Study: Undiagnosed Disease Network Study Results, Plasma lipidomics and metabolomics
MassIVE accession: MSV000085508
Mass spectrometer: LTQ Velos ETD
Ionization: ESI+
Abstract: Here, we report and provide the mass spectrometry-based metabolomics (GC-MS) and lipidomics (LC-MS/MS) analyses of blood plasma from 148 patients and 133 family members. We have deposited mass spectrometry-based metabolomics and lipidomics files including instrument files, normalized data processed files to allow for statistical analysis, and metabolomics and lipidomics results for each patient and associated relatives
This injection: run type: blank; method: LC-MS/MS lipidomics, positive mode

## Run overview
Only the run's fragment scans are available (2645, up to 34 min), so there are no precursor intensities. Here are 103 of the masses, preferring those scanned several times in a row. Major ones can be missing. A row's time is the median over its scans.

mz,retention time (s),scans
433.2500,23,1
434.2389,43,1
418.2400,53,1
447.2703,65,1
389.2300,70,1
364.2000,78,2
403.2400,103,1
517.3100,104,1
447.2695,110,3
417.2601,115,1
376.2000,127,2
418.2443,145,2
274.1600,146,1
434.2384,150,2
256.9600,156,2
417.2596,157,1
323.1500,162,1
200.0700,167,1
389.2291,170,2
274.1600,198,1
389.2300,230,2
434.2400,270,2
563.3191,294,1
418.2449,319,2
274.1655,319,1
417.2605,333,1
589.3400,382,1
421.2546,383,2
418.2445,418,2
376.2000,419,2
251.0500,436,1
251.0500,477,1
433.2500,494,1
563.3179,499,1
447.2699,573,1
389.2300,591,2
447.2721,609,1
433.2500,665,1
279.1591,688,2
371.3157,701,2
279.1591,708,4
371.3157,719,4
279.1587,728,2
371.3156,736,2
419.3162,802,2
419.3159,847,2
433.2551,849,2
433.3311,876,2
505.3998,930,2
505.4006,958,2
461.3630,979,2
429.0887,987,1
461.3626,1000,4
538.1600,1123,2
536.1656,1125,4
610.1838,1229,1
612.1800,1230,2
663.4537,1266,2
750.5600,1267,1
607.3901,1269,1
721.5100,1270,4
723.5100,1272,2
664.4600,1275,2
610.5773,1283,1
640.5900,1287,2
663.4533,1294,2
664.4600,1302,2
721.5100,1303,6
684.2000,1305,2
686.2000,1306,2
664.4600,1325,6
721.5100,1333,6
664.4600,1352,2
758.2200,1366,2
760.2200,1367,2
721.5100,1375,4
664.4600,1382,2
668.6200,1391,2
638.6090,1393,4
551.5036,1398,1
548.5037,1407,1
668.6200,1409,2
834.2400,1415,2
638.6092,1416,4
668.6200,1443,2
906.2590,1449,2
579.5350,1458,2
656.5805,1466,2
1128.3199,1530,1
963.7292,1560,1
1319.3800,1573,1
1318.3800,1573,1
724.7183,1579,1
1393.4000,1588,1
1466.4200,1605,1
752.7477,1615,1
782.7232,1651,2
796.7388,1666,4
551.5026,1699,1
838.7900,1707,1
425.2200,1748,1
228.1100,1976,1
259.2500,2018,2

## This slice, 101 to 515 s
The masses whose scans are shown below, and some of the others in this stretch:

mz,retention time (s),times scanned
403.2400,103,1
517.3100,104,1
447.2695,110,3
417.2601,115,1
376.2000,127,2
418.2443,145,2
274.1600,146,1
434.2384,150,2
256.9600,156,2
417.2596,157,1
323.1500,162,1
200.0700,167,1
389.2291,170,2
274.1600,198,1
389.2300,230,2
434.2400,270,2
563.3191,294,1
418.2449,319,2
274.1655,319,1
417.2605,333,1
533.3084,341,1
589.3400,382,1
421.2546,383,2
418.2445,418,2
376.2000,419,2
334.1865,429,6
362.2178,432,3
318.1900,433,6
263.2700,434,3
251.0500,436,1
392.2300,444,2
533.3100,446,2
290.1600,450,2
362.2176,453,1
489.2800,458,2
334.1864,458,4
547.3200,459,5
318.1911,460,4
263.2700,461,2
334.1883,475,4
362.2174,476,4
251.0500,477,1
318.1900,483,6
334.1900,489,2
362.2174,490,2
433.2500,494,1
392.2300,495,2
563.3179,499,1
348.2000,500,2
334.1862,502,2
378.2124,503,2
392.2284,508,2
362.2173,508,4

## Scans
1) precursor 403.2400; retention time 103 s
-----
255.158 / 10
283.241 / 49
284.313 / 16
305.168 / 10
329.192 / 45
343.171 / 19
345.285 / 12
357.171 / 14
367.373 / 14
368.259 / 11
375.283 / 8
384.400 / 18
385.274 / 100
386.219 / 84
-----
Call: No annotation.

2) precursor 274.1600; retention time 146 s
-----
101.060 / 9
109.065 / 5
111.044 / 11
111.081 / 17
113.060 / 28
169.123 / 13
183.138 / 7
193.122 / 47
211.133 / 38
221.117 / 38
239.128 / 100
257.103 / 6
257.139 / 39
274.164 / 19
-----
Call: Small ions: 169.123 C10H17O2+, 113.060 C6H9O2+, 111.081 C7H11O+, 111.044 C6H7O2+, 109.065 C7H9O+, 101.060 C5H9O2+.

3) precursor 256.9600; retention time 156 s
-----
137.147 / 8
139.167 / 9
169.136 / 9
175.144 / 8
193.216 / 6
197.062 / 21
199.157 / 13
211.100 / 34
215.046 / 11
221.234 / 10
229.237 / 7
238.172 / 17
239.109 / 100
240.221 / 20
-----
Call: Likely inorganic or metal-containing ion. A better scan would help confirm this. Confidence 0.78.

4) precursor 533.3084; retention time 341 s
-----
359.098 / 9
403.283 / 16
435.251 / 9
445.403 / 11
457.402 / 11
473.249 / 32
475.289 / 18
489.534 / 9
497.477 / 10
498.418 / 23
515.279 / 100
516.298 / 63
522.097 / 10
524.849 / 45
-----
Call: Tentative composition C28H46NaO8+. Some main peaks are unassigned, so the spectrum may be mixed.

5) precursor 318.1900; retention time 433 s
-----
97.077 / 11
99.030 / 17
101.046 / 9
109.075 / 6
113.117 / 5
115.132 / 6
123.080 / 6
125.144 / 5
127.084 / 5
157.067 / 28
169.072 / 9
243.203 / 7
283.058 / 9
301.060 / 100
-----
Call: Ion formula C15H28NO6+; adduct and structure open. A better scan would help confirm this. Some main peaks are unassigned, so the spectrum may be mixed.

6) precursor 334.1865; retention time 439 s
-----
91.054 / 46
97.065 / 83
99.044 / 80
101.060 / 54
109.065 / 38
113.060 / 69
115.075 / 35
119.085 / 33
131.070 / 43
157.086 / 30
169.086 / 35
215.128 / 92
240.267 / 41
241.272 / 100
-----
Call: C15H28NO7+; most likely C15H24O7 as [M+NH4]+. No structure assigned. A better scan would help confirm this. Confidence 0.75.
Peak formulas, by exact mass:
m/z 91.054 C7H7+
m/z 97.065 C6H9O+
m/z 99.044 C5H7O2+
m/z 101.060 C5H9O2+
m/z 109.065 C7H9O+
m/z 113.060 C6H9O2+
m/z 115.075 C6H11O2+
m/z 119.085 C9H11+
m/z 131.070 C6H11O3+
m/z 157.086 C8H13O3+
m/z 169.086 C9H13O3+
m/z 215.128 C11H19O4+

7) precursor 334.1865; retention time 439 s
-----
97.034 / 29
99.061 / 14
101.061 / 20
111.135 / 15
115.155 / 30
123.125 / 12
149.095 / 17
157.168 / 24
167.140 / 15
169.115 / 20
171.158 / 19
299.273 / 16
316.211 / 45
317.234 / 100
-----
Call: Ion formula C15H28NO7+; adduct and structure open. A better scan would help confirm this. Some main peaks are unassigned, so the spectrum may be mixed.

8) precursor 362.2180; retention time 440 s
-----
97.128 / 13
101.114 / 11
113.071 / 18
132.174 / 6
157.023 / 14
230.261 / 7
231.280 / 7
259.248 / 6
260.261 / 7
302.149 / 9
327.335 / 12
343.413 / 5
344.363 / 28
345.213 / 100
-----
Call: Tentative composition C17H32NO7+. A better scan would help confirm this.

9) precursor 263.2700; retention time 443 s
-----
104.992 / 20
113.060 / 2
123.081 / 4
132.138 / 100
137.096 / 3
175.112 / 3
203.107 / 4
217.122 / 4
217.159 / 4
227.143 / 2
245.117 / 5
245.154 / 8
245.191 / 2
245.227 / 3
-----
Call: Tentative composition C14H35N2O2+. Confidence 0.74.
Peak formulas, by exact mass:
m/z 132.138 C7H18NO+

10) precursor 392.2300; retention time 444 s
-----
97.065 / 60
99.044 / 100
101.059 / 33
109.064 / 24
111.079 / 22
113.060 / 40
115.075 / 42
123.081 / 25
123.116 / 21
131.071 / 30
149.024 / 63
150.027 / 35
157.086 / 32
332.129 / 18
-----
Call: Small ions: 157.086 C8H13O3+, 131.071 C6H11O3+, 123.081 C8H11O+, 115.075 C6H11O2+, 113.060 C6H9O2+, 109.064 C7H9O+, 101.059 C5H9O2+, 99.044 C5H7O2+, 97.065 C6H9O+.

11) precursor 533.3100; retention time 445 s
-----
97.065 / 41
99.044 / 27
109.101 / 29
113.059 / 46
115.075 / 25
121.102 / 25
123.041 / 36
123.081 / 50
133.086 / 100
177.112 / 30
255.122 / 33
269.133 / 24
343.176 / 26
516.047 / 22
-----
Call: Tentative composition C30H45O8+. A better scan would help confirm this. Confidence 0.62.
Peak formulas, by exact mass:
m/z 97.065 C6H9O+
m/z 99.044 C5H7O2+
m/z 109.101 C8H13+
m/z 113.059 C6H9O2+
m/z 115.075 C6H11O2+
m/z 121.102 C9H13+
m/z 123.081 C8H11O+
m/z 269.133 C21H17+
m/z 343.176 C17H27O7+

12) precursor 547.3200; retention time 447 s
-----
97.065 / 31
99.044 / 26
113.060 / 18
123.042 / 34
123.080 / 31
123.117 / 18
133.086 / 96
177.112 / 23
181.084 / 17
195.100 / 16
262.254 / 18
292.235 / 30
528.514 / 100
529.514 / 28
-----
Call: Small ions: 133.086 C6H13O3+, 123.117 C9H15+, 123.080 C8H11O+, 113.060 C6H9O2+, 99.044 C5H7O2+, 97.065 C6H9O+.

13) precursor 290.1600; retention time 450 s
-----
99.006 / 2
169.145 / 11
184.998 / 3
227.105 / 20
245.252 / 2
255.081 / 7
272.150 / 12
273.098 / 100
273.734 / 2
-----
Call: Ion formula C13H24NO6+; adduct and structure open. A better scan would help confirm this. Some main peaks are unassigned, so the spectrum may be mixed.

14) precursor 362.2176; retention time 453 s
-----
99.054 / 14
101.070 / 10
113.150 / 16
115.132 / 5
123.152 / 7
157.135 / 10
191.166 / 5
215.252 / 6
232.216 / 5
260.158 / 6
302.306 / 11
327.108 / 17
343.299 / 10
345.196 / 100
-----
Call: Ion formula C17H32NO7+; adduct and structure open. A better scan would help confirm this.

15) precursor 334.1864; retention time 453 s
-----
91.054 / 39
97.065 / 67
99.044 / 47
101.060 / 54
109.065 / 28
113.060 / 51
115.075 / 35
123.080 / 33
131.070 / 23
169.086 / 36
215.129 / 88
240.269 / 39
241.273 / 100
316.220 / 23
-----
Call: C15H28NO7+; most likely C15H24O7 as [M+NH4]+. No structure assigned. A better scan would help confirm this. Confidence 0.71.
Peak formulas, by exact mass:
m/z 91.054 C7H7+
m/z 97.065 C6H9O+
m/z 99.044 C5H7O2+
m/z 101.060 C5H9O2+
m/z 109.065 C7H9O+
m/z 113.060 C6H9O2+
m/z 115.075 C6H11O2+
m/z 123.080 C8H11O+
m/z 131.070 C6H11O3+
m/z 169.086 C9H13O3+
m/z 215.129 C11H19O4+

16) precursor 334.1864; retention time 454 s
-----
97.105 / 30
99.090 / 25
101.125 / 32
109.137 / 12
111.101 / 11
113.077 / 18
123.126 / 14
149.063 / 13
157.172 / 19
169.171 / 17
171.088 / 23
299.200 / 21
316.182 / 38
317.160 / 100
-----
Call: Ion formula C15H28NO7+; adduct and structure open. A better scan would help confirm this. Some main peaks are unassigned, so the spectrum may be mixed.

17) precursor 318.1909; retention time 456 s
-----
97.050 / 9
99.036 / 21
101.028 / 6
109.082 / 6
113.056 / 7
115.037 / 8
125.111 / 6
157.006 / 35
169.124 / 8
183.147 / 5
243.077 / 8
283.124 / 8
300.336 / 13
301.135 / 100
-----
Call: Ion formula C15H28NO6+; adduct and structure open. A better scan would help confirm this. Some main peaks are unassigned, so the spectrum may be mixed.

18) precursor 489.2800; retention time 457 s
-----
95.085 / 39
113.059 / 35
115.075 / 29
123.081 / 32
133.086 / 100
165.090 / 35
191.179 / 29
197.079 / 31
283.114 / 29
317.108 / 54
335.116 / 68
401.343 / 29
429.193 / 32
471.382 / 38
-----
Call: Small ions: 133.086 C6H13O3+, 123.081 C8H11O+, 115.075 C6H11O2+, 95.085 C7H11+.

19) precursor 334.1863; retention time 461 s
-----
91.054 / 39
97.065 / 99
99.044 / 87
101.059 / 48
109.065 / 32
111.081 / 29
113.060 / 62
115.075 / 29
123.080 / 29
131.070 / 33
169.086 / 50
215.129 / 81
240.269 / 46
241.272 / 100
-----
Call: C15H28NO7+; most likely C15H24O7 as [M+NH4]+. No structure assigned. A better scan would help confirm this. Confidence 0.75.
Peak formulas, by exact mass:
m/z 91.054 C7H7+
m/z 97.065 C6H9O+
m/z 99.044 C5H7O2+
m/z 101.059 C5H9O2+
m/z 109.065 C7H9O+
m/z 111.081 C7H11O+
m/z 113.060 C6H9O2+
m/z 115.075 C6H11O2+
m/z 123.080 C8H11O+
m/z 131.070 C6H11O3+
m/z 169.086 C9H13O3+
m/z 215.129 C11H19O4+

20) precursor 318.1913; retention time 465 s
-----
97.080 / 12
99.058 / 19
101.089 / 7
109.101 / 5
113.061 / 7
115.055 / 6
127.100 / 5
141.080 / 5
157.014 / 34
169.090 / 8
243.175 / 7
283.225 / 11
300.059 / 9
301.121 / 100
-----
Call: Ion formula C15H28NO6+; adduct and structure open. A better scan would help confirm this. Some main peaks are unassigned, so the spectrum may be mixed.

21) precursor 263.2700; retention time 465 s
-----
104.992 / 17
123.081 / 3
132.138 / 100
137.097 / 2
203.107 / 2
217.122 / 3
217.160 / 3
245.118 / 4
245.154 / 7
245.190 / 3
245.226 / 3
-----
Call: Tentative composition C14H35N2O2+. Confidence 0.74.
Peak formulas, by exact mass:
m/z 132.138 C7H18NO+

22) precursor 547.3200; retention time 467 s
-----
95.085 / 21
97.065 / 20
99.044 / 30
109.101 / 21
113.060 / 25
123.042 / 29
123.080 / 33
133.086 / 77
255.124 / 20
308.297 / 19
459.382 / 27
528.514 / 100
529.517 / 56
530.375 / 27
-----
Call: Small ions: 133.086 C6H13O3+, 123.080 C8H11O+, 113.060 C6H9O2+, 109.101 C8H13+, 99.044 C5H7O2+, 97.065 C6H9O+, 95.085 C7H11+.

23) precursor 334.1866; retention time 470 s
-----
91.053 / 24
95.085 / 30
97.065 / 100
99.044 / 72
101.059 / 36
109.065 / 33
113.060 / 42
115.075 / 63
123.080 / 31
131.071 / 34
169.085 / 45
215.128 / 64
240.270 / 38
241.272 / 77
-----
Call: C15H28NO7+; most likely C15H24O7 as [M+NH4]+. No structure assigned. A better scan would help confirm this. Confidence 0.74.
Peak formulas, by exact mass:
m/z 91.053 C7H7+
m/z 95.085 C7H11+
m/z 97.065 C6H9O+
m/z 99.044 C5H7O2+
m/z 101.059 C5H9O2+
m/z 109.065 C7H9O+
m/z 113.060 C6H9O2+
m/z 115.075 C6H11O2+
m/z 123.080 C8H11O+
m/z 131.071 C6H11O3+
m/z 169.085 C9H13O3+
m/z 215.128 C11H19O4+

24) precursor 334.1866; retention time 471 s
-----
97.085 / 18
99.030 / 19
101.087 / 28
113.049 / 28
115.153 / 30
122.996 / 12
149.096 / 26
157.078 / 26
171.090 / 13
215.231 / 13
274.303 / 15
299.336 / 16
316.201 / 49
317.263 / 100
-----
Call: Ion formula C15H28NO7+; adduct and structure open. A better scan would help confirm this. Some main peaks are unassigned, so the spectrum may be mixed.

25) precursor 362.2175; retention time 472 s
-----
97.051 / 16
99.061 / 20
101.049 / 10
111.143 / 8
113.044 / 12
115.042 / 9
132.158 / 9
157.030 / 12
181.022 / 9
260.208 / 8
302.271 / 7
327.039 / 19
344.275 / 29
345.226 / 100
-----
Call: Ion formula C17H32NO7+; adduct and structure open. A better scan would help confirm this. Some main peaks are unassigned, so the spectrum may be mixed.

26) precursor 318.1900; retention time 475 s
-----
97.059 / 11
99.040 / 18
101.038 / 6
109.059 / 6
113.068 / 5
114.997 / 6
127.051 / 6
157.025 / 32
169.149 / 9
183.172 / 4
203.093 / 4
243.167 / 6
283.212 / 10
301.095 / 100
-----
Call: Ion formula C15H28NO6+; adduct and structure open. A better scan would help confirm this. Some main peaks are unassigned, so the spectrum may be mixed.

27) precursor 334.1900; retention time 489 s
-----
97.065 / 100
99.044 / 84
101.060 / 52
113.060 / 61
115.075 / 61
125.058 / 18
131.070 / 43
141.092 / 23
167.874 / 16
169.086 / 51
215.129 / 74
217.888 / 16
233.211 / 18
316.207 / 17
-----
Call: Small ions: 169.086 C9H13O3+, 131.070 C6H11O3+, 115.075 C6H11O2+, 113.060 C6H9O2+, 101.060 C5H9O2+, 99.044 C5H7O2+, 97.065 C6H9O+.

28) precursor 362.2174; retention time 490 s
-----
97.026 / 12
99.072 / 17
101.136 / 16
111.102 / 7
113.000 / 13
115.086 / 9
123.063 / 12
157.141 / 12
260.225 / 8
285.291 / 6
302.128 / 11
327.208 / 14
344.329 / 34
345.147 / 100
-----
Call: Ion formula C17H32NO7+; adduct and structure open. A better scan would help confirm this. Some main peaks are unassigned, so the spectrum may be mixed.

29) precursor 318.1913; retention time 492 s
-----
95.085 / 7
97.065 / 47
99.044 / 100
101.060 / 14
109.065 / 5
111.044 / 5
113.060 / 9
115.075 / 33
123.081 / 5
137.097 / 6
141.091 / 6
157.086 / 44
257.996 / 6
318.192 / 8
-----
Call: C15H28NO6+; most likely C15H24O6 as [M+NH4]+. No structure assigned. Confidence 0.87.
Peak formulas, by exact mass:
m/z 95.085 C7H11+
m/z 97.065 C6H9O+
m/z 99.044 C5H7O2+
m/z 101.060 C5H9O2+
m/z 109.065 C7H9O+
m/z 111.044 C6H7O2+
m/z 113.060 C6H9O2+
m/z 115.075 C6H11O2+
m/z 123.081 C8H11O+
m/z 137.097 C9H13O+
m/z 141.091 C8H13O2+
m/z 157.086 C8H13O3+
m/z 318.192 C15H28NO6+ (precursor)
Structure candidates for C15H24O6 [M+NH4]+, most likely first:
CC=COC1C(C2COC(C)(C)O2)OC2OC(C)(C)OC21 (0.11)
other (0.89)

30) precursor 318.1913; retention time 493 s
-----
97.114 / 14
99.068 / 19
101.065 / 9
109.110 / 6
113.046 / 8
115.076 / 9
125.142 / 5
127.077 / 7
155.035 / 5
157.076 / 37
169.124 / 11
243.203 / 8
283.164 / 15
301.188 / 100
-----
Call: Ion formula C15H28NO6+; adduct and structure open. A better scan would help confirm this. Confidence 0.96.
Peak formulas, by exact mass:
m/z 115.076 C6H11O2+

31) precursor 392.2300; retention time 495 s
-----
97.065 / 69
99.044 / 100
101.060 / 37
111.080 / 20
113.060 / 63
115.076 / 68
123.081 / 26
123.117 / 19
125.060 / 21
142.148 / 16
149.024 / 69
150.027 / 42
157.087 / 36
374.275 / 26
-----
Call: Small ions: 125.060 C7H9O2+, 123.117 C9H15+, 123.081 C8H11O+, 115.076 C6H11O2+, 113.060 C6H9O2+, 101.060 C5H9O2+, 99.044 C5H7O2+, 97.065 C6H9O+.

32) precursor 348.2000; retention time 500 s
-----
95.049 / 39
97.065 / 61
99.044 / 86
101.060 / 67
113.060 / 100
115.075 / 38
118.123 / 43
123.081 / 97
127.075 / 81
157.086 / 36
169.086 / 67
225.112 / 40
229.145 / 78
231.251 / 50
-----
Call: Small ions: 157.086 C8H13O3+, 127.075 C7H11O2+, 123.081 C8H11O+, 118.123 C6H16NO+, 115.075 C6H11O2+, 113.060 C6H9O2+, 101.060 C5H9O2+, 99.044 C5H7O2+, 97.065 C6H9O+, 95.049 C6H7O+.

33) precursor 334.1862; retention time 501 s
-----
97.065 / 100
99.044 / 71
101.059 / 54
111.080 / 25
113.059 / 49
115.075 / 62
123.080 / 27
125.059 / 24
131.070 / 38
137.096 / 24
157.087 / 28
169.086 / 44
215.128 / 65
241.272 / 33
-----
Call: Tentative composition C15H28NO7+. The call may need more than this one scan. Confidence 0.82.
Peak formulas, by exact mass:
m/z 97.065 C6H9O+
m/z 99.044 C5H7O2+
m/z 101.059 C5H9O2+
m/z 111.080 C7H11O+
m/z 113.059 C6H9O2+
m/z 115.075 C6H11O2+
m/z 123.080 C8H11O+
m/z 125.059 C7H9O2+
m/z 131.070 C6H11O3+
m/z 137.096 C9H13O+
m/z 157.087 C8H13O3+
m/z 169.086 C9H13O3+
m/z 215.128 C11H19O4+

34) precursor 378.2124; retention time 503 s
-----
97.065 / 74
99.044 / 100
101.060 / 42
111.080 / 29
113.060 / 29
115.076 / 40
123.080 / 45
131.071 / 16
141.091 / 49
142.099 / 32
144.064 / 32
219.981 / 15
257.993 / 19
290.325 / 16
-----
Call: Tentative composition C17H32NO8+. The call may need more than this one scan. Confidence 0.67.
Peak formulas, by exact mass:
m/z 97.065 C6H9O+
m/z 99.044 C5H7O2+
m/z 101.060 C5H9O2+
m/z 111.080 C7H11O+
m/z 113.060 C6H9O2+
m/z 115.076 C6H11O2+
m/z 123.080 C8H11O+
m/z 131.071 C6H11O3+
m/z 141.091 C8H13O2+

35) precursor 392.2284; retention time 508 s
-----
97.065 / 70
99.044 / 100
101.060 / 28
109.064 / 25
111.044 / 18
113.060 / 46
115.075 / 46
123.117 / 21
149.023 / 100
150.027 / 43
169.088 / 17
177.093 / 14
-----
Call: Small ions: 123.117 C9H15+, 115.075 C6H11O2+, 113.060 C6H9O2+, 111.044 C6H7O2+, 109.064 C7H9O+, 101.060 C5H9O2+, 99.044 C5H7O2+, 97.065 C6H9O+.

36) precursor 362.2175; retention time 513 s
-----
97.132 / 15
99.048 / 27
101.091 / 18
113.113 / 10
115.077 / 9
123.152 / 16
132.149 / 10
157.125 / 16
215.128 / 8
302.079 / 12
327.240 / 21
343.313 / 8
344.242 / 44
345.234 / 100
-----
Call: Ion formula C17H32NO7+; adduct and structure open. A better scan would help confirm this. Some main peaks are unassigned, so the spectrum may be mixed.

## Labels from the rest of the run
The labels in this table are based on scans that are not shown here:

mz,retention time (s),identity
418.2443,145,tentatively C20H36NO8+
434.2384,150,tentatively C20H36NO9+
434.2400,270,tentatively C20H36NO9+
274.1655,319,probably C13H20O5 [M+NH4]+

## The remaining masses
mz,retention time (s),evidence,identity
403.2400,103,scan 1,unknown
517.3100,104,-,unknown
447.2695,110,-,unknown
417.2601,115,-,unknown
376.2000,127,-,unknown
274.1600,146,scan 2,unknown
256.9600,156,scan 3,probably an inorganic or metal-containing ion
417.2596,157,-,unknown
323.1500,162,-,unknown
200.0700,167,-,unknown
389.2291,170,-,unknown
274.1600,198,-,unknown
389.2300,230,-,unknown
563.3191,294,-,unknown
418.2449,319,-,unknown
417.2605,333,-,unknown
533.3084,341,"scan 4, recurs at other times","tentatively C28H46NaO8+ (the spectrum may be mixed) (perhaps background, or a peak's tail)"
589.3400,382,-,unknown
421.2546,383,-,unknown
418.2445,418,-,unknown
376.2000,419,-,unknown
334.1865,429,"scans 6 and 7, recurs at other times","probably C15H24O7 [M+NH4]+ (perhaps background, or a peak's tail)"
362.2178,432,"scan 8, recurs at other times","tentatively C17H32NO7+ (perhaps background, or a peak's tail)"
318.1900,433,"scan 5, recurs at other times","probably C15H28NO6+ (the spectrum may be mixed) (perhaps background, or a peak's tail)"
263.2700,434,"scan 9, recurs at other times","tentatively C14H35N2O2+ (perhaps background, or a peak's tail)"
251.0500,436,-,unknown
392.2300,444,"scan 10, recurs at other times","unknown (perhaps background, or a peak's tail)"
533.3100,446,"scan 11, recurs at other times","tentatively C30H45O8+ (perhaps background, or a peak's tail)"
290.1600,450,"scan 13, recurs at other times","probably C13H24NO6+ (the spectrum may be mixed) (perhaps background, or a peak's tail)"
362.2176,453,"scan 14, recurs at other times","probably C17H32NO7+ (perhaps background, or a peak's tail)"
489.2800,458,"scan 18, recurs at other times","unknown (perhaps background, or a peak's tail)"
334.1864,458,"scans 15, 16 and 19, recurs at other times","probably C15H24O7 [M+NH4]+ (perhaps background, or a peak's tail)"
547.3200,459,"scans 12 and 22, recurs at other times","unknown (perhaps background, or a peak's tail)"
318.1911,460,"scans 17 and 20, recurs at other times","probably C15H28NO6+ (the spectrum may be mixed) (perhaps background, or a peak's tail)"
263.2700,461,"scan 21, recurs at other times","tentatively C14H35N2O2+ (perhaps background, or a peak's tail)"
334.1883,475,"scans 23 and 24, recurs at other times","probably C15H24O7 [M+NH4]+ (perhaps background, or a peak's tail)"
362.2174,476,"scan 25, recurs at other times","probably C17H32NO7+ (the spectrum may be mixed) (perhaps background, or a peak's tail)"
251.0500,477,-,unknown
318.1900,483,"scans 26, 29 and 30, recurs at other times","probably C15H24O6 [M+NH4]+ (perhaps background, or a peak's tail)"
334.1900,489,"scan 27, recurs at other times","unknown (perhaps background, or a peak's tail)"
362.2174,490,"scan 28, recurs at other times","probably C17H32NO7+ (the spectrum may be mixed) (perhaps background, or a peak's tail)"
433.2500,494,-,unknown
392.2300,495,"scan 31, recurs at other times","unknown (perhaps background, or a peak's tail)"
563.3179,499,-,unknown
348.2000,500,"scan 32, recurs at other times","unknown (perhaps background, or a peak's tail)"
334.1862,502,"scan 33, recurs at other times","tentatively C15H28NO7+ (perhaps background, or a peak's tail)"
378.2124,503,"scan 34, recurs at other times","tentatively C17H32NO8+ (perhaps background, or a peak's tail)"
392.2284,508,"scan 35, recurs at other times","unknown (perhaps background, or a peak's tail)"
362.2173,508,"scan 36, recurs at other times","probably C17H32NO7+ (the spectrum may be mixed) (perhaps background, or a peak's tail)"